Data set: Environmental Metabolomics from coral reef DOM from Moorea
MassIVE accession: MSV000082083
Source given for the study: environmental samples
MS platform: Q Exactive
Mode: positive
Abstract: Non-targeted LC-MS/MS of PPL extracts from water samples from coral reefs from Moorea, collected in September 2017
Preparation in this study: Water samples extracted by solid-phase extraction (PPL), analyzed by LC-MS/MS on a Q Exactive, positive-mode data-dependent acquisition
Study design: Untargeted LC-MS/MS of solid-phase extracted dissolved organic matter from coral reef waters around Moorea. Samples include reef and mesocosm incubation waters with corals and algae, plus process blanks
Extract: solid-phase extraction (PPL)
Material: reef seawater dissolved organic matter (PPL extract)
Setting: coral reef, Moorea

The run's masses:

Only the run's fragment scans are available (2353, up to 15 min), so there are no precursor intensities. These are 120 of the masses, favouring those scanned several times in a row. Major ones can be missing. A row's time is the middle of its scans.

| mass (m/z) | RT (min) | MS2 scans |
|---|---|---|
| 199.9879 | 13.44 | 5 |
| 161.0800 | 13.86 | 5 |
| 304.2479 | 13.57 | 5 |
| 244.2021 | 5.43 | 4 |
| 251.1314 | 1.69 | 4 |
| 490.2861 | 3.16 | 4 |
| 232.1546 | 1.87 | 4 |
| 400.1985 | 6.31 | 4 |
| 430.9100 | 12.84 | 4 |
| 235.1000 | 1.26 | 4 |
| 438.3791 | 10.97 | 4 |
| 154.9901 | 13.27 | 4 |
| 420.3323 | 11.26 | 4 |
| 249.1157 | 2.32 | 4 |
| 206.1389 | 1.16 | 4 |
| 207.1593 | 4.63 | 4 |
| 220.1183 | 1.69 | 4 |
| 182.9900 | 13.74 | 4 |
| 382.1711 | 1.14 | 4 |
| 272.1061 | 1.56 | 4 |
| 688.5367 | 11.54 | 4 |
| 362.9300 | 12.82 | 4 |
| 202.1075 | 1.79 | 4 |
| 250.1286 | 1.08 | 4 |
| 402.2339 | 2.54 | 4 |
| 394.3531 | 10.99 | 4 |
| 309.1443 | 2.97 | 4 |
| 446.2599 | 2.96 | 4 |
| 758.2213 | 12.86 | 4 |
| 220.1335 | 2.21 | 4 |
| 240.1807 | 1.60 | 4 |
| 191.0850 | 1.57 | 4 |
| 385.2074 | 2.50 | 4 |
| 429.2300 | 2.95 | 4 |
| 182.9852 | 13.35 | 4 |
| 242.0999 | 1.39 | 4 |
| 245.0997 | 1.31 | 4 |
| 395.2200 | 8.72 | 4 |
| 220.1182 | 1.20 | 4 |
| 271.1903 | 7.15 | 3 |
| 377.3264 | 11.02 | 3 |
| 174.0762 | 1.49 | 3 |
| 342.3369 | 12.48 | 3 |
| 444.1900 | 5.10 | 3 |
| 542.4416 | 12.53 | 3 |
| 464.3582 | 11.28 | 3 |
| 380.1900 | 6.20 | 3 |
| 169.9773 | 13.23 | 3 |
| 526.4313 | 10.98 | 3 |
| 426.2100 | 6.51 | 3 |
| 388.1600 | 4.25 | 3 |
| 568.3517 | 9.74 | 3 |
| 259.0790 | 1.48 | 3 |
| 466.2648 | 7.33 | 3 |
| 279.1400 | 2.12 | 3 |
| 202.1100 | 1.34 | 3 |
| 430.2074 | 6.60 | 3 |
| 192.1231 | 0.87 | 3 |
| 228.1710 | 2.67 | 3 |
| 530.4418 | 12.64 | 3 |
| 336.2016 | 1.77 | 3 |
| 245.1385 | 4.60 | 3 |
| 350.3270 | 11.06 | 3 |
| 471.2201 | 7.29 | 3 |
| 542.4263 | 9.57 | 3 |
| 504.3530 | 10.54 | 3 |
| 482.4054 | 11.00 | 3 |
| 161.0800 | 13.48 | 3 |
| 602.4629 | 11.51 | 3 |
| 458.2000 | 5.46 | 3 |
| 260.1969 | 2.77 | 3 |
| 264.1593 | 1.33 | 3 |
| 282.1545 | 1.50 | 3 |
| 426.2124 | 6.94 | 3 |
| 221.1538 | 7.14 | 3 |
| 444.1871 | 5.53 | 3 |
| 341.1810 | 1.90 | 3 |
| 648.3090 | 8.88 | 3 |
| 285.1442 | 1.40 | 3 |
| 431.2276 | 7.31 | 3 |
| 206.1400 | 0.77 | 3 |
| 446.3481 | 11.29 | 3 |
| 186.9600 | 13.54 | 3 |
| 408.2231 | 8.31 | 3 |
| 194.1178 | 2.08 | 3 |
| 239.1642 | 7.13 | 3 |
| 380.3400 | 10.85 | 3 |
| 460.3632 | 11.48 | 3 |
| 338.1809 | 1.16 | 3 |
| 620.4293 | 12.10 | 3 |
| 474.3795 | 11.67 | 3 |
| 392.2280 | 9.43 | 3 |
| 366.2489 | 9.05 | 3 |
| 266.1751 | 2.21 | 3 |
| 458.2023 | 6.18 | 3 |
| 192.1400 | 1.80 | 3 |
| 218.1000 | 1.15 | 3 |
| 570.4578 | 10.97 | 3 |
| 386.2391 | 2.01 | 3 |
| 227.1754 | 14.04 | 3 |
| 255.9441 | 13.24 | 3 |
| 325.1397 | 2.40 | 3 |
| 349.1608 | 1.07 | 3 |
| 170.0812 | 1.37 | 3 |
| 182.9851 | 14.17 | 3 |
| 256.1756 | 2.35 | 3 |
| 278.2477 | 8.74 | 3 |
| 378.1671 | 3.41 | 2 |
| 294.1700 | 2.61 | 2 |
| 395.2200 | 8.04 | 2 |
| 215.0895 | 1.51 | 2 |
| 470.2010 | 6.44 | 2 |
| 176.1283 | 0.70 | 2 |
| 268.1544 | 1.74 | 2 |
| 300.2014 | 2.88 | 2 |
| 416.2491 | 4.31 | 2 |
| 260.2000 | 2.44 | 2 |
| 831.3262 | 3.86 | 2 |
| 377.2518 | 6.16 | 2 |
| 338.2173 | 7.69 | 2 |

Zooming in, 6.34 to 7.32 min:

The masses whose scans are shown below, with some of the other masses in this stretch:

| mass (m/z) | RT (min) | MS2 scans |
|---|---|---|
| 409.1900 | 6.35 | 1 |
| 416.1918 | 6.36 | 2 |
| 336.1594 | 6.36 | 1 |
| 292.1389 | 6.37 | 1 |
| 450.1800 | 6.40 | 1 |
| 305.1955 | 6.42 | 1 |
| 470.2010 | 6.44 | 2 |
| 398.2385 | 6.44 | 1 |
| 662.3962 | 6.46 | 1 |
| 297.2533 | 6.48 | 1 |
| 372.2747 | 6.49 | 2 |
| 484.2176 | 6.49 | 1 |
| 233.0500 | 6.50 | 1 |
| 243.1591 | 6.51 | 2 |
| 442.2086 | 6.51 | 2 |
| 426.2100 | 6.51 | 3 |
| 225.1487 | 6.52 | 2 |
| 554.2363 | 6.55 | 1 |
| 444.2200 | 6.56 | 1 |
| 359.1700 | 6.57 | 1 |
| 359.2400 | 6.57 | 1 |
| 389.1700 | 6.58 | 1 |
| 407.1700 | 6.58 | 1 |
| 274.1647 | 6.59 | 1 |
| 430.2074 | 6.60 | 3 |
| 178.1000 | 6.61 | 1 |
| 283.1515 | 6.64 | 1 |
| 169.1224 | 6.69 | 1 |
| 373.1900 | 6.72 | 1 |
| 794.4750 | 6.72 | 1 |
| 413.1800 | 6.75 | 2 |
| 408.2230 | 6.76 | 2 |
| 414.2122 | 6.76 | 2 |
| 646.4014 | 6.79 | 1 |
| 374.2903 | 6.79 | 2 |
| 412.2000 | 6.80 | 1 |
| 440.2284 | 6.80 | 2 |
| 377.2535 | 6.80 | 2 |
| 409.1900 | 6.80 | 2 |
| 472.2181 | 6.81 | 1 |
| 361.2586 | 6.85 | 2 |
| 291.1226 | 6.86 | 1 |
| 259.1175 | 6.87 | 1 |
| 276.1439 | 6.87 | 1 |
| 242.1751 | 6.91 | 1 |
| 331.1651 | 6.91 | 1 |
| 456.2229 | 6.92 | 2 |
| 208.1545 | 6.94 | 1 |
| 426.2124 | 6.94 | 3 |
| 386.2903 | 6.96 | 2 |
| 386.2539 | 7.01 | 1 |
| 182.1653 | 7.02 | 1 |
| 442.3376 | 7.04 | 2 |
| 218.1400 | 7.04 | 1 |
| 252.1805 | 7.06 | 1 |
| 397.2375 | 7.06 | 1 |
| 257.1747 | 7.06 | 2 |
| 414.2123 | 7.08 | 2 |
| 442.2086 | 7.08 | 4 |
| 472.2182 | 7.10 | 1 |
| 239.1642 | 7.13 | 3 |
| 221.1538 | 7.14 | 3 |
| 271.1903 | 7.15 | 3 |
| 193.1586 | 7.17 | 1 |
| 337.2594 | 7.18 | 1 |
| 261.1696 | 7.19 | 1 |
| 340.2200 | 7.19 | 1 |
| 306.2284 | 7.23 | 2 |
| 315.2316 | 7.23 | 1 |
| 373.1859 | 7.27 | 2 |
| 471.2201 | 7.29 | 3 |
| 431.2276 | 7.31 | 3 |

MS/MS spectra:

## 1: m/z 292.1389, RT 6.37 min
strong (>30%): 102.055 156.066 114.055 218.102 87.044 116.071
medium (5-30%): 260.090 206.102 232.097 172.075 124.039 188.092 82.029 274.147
Likely formula C12H21NO7 ([M+H]+, ion C12H22NO7+). (p = 0.88).
Fragment ions:
82.029 = C4H4NO+
87.044 = C4H7O2+
102.055 = C4H8NO2+
114.055 = C5H8NO2+
116.071 = C5H10NO2+
124.039 = C6H6NO2+
156.066 = C7H10NO3+
172.075 = C11H10NO+
188.092 = C8H14NO4+
206.102 = C8H16NO5+ (C4H6O2 lost)
218.102 = C9H16NO5+ (C3H6O2 lost)

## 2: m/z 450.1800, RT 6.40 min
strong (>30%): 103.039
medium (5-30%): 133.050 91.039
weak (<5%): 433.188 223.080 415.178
Tentative formulas, best first: C19H34NO7P2+ 0.37. Fragments with one fitting formula: 133.050 C5H9O4+, 103.039 C4H7O3+, 91.039 C3H7O3+.

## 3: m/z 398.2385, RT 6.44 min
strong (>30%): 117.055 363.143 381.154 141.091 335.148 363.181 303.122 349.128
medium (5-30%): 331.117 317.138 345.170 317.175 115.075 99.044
Likely formula C17H32O9 ([M+NH4]+, ion C17H36NO9+). Some main peaks are unassigned, so the spectrum may be mixed.

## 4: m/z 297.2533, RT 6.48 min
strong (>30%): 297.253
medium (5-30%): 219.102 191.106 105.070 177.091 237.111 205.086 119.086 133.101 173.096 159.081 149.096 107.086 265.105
Fragments with one fitting formula: 133.101 C10H13+, 119.086 C9H11+, 107.086 C8H11+, 105.070 C8H9+.

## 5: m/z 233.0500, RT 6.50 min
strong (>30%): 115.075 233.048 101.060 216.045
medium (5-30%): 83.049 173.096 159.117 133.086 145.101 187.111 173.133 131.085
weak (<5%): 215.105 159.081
Unknown.

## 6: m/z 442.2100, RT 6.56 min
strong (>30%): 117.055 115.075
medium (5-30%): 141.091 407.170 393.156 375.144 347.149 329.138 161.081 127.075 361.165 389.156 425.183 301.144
Tentative formulas, best first: C25H29N3NaO3+ 0.22. Mass differences fit NH3 to 425.183. Fragments with one fitting formula: 161.081 C7H13O4+, 141.091 C8H13O2+, 127.075 C7H11O2+, 117.055 C5H9O3+, 115.075 C6H11O2+.

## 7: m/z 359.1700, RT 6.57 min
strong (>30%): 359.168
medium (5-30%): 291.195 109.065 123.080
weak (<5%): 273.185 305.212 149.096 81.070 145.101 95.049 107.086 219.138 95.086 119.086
Tentative formulas, best first: C18H31O3S2+ 0.10. Fragments with one fitting formula: 149.096 C10H13O+, 145.101 C11H13+, 123.080 C8H11O+, 119.086 C9H11+, 109.065 C7H9O+, 107.086 C8H11+, 95.086 C7H11+, 95.049 C6H7O+, 81.070 C6H9+.

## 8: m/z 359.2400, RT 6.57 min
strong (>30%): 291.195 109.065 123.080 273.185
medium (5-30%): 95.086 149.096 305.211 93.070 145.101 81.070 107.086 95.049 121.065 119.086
Fragments with one fitting formula: 149.096 C10H13O+, 145.101 C11H13+, 123.080 C8H11O+, 121.065 C8H9O+, 119.086 C9H11+, 109.065 C7H9O+, 107.086 C8H11+, 95.086 C7H11+, 95.049 C6H7O+, 93.070 C7H9+, 81.070 C6H9+.

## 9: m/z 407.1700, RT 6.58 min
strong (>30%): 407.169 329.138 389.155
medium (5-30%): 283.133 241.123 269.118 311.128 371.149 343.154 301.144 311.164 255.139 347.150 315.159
Likely formula C21H26O8 ([M+H]+, ion C21H27O8+). (p = 0.83).
Fragment ions:
241.123 = C16H17O2+
255.139 = C17H19O2+
269.118 = C17H17O3+
283.133 = C18H19O3+
301.144 = C18H21O4+
311.128 = C19H19O4+
311.164 = C20H23O3+ (CH4O5 lost)
315.159 = C19H23O4+ (C2H4O4 lost)
329.138 = C19H21O5+ (C2H6O3 lost)
343.154 = C20H23O5+ (CH2O2 + H2O lost)
347.150 = C19H23O6+ (C2H4O2 lost)
371.149 = C21H23O6+ (2 H2O lost)
407.169 = C21H27O8+ precursor

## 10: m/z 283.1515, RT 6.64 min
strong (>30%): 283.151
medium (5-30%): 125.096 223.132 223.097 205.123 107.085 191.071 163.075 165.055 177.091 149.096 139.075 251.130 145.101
Fragments with one fitting formula: 145.101 C11H13+, 125.096 C8H13O+, 107.085 C8H11+.

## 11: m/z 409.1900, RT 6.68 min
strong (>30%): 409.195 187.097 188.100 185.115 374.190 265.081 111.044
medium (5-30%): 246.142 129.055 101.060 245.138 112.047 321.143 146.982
Fragments with one fitting formula: 129.055 C6H9O3+, 111.044 C6H7O2+, 101.060 C5H9O2+.

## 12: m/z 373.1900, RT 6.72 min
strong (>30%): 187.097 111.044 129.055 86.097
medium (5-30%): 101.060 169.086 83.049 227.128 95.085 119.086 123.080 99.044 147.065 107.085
The ion at 187.097 would be the monomer if this is a proton-bound dimer. Fragments with one fitting formula: 169.086 C9H13O3+, 147.065 C6H11O4+, 129.055 C6H9O3+, 123.080 C8H11O+, 119.086 C9H11+, 111.044 C6H7O2+, 107.085 C8H11+, 101.060 C5H9O2+, 99.044 C5H7O2+, 95.085 C7H11+, 86.097 C5H12N+, 83.049 C5H7O+.

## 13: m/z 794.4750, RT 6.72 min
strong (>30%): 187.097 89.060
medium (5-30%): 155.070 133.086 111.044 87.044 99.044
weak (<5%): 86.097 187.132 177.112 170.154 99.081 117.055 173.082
Fragments with one fitting formula: 155.070 C8H11O3+, 133.086 C6H13O3+, 111.044 C6H7O2+, 99.044 C5H7O2+, 89.060 C4H9O2+, 87.044 C4H7O2+.

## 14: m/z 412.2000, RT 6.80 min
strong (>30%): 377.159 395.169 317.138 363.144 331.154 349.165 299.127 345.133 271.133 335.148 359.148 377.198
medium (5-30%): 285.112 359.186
Not annotated.

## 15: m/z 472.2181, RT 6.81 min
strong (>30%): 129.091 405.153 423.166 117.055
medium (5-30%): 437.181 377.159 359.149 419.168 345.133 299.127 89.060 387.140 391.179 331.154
Likely formula C22H30O10 ([M+NH4]+, ion C22H34NO10+). (p = 0.90).
Fragment ions:
89.060 = C4H9O2+
117.055 = C5H9O3+
129.091 = C7H13O2+
331.154 = C19H23O5+
345.133 = C19H21O6+
359.149 = C20H23O6+
377.159 = C20H25O7+
423.166 = C21H27O9+
437.181 = C22H29O9+ (H2O + NH3 lost)

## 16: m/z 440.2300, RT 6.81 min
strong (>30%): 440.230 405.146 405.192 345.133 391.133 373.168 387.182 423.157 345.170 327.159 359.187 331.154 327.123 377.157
Likely formula C22H30O8 ([M+NH4]+, ion C22H34NO8+).

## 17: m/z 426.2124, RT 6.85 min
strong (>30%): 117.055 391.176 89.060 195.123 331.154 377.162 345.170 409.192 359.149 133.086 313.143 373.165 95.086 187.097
Ion formula probably C21H32NO8+. (p = 0.89).
Fragment ions:
89.060 = C4H9O2+
95.086 = C7H11+
117.055 = C5H9O3+
133.086 = C6H13O3+
187.097 = C9H15O4+
195.123 = C8H19O5+
313.143 = C19H21O4+
331.154 = C19H23O5+
345.170 = C20H25O5+
359.149 = C20H23O6+
373.165 = C21H25O6+ (2 H2O + NH3 lost)
391.176 = C21H27O7+ (H2O + NH3 lost)

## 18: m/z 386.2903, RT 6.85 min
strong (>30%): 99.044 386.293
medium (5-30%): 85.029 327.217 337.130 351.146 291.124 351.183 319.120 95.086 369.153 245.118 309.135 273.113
Tentative formulas, best first: C21H40NO5+ 0.18. Mass differences fit C3H9N to 327.217. Fragments with one fitting formula: 99.044 C5H7O2+, 95.086 C7H11+, 85.029 C4H5O2+.

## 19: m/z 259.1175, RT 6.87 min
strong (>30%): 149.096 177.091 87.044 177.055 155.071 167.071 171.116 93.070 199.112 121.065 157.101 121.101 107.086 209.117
Likely formula C12H18O6 ([M+H]+, ion C12H19O6+). (p = 0.83).
Fragment ions:
87.044 = C4H7O2+
93.070 = C7H9+
107.086 = C8H11+
121.065 = C8H9O+
121.101 = C9H13+
149.096 = C10H13O+
155.071 = C8H11O3+
167.071 = C9H11O3+ (C3H8O3 lost)
177.055 = C10H9O3+
177.091 = C11H13O2+

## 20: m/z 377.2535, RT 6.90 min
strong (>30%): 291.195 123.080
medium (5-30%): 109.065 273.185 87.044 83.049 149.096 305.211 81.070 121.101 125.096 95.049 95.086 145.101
Likely formula C19H36O7 ([M+H]+, ion C19H37O7+). This scan alone may not settle the call. (p = 0.91).
Fragment ions:
81.070 = C6H9+
83.049 = C5H7O+
87.044 = C4H7O2+
95.049 = C6H7O+
95.086 = C7H11+
109.065 = C7H9O+
121.101 = C9H13+
123.080 = C8H11O+
125.096 = C8H13O+
145.101 = C11H13+
149.096 = C10H13O+
273.185 = C18H25O2+
291.195 = C18H27O3+
305.211 = C19H29O3+

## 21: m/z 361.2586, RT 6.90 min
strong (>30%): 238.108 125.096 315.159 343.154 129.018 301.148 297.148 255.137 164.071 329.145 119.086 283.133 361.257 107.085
Likely formula C19H36O6 ([M+H]+, ion C19H37O6+). (p = 0.91). Class: Fatty Acyls. This scan alone may not settle the call.
Fragment ions:
107.085 = C8H11+
119.086 = C9H11+
125.096 = C8H13O+
129.018 = C5H5O4+
361.257 = C19H37O6+ precursor

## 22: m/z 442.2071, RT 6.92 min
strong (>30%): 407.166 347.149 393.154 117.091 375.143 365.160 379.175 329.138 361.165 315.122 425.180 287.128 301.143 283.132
Ion formula C21H32NO9+; adduct and structure open. (p = 1.00).
Fragment ions:
117.091 = C6H13O2+
283.132 = C18H19O3+
301.143 = C18H21O4+
315.122 = C18H19O5+
329.138 = C19H21O5+
347.149 = C19H23O6+
361.165 = C20H25O6+
365.160 = C19H25O7+ (C2H7NO2 lost)
375.143 = C20H23O7+
379.175 = C20H27O7+ (CH5NO2 lost)
393.154 = C20H25O8+
425.180 = C21H29O9+ (NH3 lost)

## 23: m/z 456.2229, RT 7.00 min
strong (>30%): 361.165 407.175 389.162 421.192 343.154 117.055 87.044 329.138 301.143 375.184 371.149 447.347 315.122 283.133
Likely formula C22H30O9 ([M+NH4]+, ion C22H34NO9+).

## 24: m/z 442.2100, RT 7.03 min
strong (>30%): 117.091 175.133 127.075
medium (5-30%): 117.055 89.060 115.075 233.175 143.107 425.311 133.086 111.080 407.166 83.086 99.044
Tentative formulas, best first: C21H33ClN3O5+ 0.17. Fragments with one fitting formula: 143.107 C8H15O2+, 133.086 C6H13O3+, 127.075 C7H11O2+, 117.091 C6H13O2+, 117.055 C5H9O3+, 115.075 C6H11O2+, 111.080 C7H11O+, 99.044 C5H7O2+, 89.060 C4H9O2+, 83.086 C6H11+.

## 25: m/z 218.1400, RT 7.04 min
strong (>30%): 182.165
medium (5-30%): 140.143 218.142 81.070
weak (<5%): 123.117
Likely formula C10H20ClN3 ([M+H]+, ion C10H21ClN3+). (p = 0.77).
Fragment ions:
81.070 = C6H9+
140.143 = C9H18N+ (CH3ClN2 lost)
182.165 = C10H20N3+ (HCl lost)
218.142 = C10H21ClN3+ precursor

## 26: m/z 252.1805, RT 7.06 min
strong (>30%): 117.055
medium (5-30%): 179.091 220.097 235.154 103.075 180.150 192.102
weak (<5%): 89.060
Tentative formulas, best first: C11H26NO5+ 0.68. Under C11H26NO5+: fragment formulas: 235.154 C11H23O5+, 179.091 C7H15O5+, 117.055 C5H9O3+, 103.075 C5H11O2+.

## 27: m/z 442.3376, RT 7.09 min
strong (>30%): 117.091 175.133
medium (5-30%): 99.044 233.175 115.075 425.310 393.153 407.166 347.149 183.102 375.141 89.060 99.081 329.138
Tentatively PPG (7), CC(O)COC(C)COC(C)COC(C)COC(C)COC(C)COC(C)CO or a related isomer (C21H44O8, [M+NH4]+). (p = 0.55).
Structure candidates for C21H44O8 [M+NH4]+, most likely first:
0.08 PPG (7), CC(O)COC(C)COC(C)COC(C)COC(C)COC(C)COC(C)CO
0.03 OCCCOCCCOCCCOCCCOCCCOCCCOCCCO
0.89 not listed
Fragment ions:
89.060 = C4H9O2+
99.044 = C5H7O2+
99.081 = C6H11O+
115.075 = C6H11O2+
117.091 = C6H13O2+
175.133 = C9H19O3+
183.102 = C10H15O3+
233.175 = C12H25O4+

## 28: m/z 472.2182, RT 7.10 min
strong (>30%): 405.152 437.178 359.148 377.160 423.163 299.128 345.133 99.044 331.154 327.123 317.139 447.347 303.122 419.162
Likely formula C22H30O10 ([M+NH4]+, ion C22H34NO10+). (p = 0.94).
Fragment ions:
99.044 = C5H7O2+
327.123 = C19H19O5+
331.154 = C19H23O5+
345.133 = C19H21O6+
359.148 = C20H23O6+
377.160 = C20H25O7+

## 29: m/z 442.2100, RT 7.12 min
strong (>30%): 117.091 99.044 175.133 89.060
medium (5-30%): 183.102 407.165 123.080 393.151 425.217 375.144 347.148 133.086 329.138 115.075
Fragments with one fitting formula: 133.086 C6H13O3+, 123.080 C8H11O+, 117.091 C6H13O2+, 115.075 C6H11O2+, 99.044 C5H7O2+, 89.060 C4H9O2+.

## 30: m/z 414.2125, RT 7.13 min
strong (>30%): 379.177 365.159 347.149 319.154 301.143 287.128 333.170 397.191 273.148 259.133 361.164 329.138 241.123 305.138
Likely formula C20H28O8 ([M+NH4]+, ion C20H32NO8+). (p = 0.98).
Fragment ions:
273.148 = C17H21O3+
287.128 = C17H19O4+
301.143 = C18H21O4+
305.138 = C17H21O5+
319.154 = C18H23O5+
329.138 = C19H21O5+
333.170 = C19H25O5+
347.149 = C19H23O6+
361.164 = C20H25O6+ (2 H2O + NH3 lost)
365.159 = C19H25O7+

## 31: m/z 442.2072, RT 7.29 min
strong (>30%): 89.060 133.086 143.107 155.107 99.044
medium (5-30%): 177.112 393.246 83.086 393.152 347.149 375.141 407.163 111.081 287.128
Likely formula C21H28O9 ([M+NH4]+, ion C21H32NO9+). This scan alone may not settle the call. (p = 0.92).
Fragment ions:
83.086 = C6H11+
89.060 = C4H9O2+
99.044 = C5H7O2+
111.081 = C7H11O+
133.086 = C6H13O3+
143.107 = C8H15O2+
155.107 = C9H15O2+
177.112 = C8H17O4+
347.149 = C19H23O6+

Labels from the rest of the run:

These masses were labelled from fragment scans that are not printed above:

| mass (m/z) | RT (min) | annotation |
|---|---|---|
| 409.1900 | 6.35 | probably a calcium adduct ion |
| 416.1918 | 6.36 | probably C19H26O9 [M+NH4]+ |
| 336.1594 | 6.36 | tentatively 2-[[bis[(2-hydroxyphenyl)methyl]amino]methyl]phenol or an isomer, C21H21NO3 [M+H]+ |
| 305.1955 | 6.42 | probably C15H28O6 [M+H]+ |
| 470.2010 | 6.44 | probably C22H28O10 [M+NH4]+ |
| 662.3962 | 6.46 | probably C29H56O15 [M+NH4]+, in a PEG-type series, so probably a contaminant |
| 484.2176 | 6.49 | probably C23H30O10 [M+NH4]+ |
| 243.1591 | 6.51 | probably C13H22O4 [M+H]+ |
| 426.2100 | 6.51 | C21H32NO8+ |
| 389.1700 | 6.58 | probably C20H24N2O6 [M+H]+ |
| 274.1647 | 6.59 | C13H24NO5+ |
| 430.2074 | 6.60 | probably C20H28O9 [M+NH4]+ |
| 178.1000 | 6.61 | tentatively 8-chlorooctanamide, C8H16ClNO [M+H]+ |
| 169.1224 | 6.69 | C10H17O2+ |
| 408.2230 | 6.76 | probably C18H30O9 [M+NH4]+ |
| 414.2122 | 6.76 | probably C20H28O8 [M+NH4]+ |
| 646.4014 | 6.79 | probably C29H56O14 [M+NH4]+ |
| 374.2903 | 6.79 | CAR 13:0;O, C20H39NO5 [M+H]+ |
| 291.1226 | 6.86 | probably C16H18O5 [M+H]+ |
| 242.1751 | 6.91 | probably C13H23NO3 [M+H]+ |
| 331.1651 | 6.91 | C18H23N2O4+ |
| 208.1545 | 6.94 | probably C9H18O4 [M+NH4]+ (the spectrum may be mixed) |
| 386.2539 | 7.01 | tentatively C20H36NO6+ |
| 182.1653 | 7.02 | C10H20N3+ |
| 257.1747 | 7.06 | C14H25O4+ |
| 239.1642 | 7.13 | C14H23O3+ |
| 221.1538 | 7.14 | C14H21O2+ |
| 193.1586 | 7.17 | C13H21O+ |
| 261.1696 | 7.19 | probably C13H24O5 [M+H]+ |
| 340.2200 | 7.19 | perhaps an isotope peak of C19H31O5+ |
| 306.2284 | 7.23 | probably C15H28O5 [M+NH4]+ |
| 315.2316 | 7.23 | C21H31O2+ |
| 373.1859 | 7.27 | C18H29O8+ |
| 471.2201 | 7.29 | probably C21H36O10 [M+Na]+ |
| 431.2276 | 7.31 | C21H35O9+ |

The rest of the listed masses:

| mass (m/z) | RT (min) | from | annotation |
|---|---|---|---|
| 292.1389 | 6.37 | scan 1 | probably C12H21NO7 [M+H]+ |
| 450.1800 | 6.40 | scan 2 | unknown |
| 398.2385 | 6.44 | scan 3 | probably C17H32O9 [M+NH4]+ (the spectrum may be mixed) |
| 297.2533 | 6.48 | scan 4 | unknown |
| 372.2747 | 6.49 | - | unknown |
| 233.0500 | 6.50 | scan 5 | unknown |
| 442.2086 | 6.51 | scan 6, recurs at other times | unknown (perhaps background, or a peak's tail) |
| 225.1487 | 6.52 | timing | probably [M+H-H2O]+ of the molecule that gives 243.1591 (C13H22O4) |
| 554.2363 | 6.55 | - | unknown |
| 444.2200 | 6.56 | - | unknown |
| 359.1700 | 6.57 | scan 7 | unknown |
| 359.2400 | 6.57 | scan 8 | unknown |
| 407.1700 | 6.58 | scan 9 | probably C21H26O8 [M+H]+ |
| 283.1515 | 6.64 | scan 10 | unknown |
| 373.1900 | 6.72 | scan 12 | unknown |
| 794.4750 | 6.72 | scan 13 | unknown |
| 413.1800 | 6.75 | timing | probably [M+Na]+ of the molecule that gives 408.2230 (C18H30O9) |
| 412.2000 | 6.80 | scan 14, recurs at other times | unknown (perhaps background, or a peak's tail) |
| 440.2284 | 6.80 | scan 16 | probably C22H30O8 [M+NH4]+ |
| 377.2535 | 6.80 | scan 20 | probably C19H36O7 [M+H]+ |
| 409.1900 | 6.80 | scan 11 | unknown |
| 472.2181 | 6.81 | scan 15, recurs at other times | probably C22H30O10 [M+NH4]+ (perhaps background, or a peak's tail) |
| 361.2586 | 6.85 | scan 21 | probably C19H36O6 [M+H]+ |
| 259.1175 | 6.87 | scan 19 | probably C12H18O6 [M+H]+ |
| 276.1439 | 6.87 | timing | probably [M+NH4]+ of the molecule that gives 259.1175 (C12H18O6) |
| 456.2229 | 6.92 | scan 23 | probably C22H30O9 [M+NH4]+ |
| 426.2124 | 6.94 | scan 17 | tentatively C21H32NO8+ |
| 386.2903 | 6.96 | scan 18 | unknown |
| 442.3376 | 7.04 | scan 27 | tentatively PPG (7) or an isomer, C21H44O8 [M+NH4]+, usually a lab contaminant |
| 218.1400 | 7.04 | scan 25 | probably C10H20ClN3 [M+H]+ |
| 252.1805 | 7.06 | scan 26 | unknown |
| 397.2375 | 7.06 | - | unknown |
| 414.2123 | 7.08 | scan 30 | probably C20H28O8 [M+NH4]+ |
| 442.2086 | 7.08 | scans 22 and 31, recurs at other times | probably C21H28O9 [M+NH4]+ (perhaps background, or a peak's tail) |
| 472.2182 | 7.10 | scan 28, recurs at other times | probably C22H30O10 [M+NH4]+ (perhaps background, or a peak's tail) |
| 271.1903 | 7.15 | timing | probably [M+H-H2O]+ of the molecule that gives 306.2284 (C15H28O5) |
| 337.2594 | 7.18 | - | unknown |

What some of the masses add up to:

- At 6.51 min, 2 masses probably come from one molecule, C13H22O4: 243.1591 [M+H]+ and 225.1487 [M+H-H2O]+.
- At 6.76 min, 2 masses probably come from one molecule, C18H30O9: 408.2230 [M+NH4]+ and 413.1800 [M+Na]+.
- At 6.87 min, 2 masses probably come from one molecule, C12H18O6: 259.1175 [M+H]+ and 276.1439 [M+NH4]+.
- At 7.23 min, 2 masses probably come from one molecule, C15H28O5: 306.2284 [M+NH4]+ and 271.1903 [M+H-H2O]+.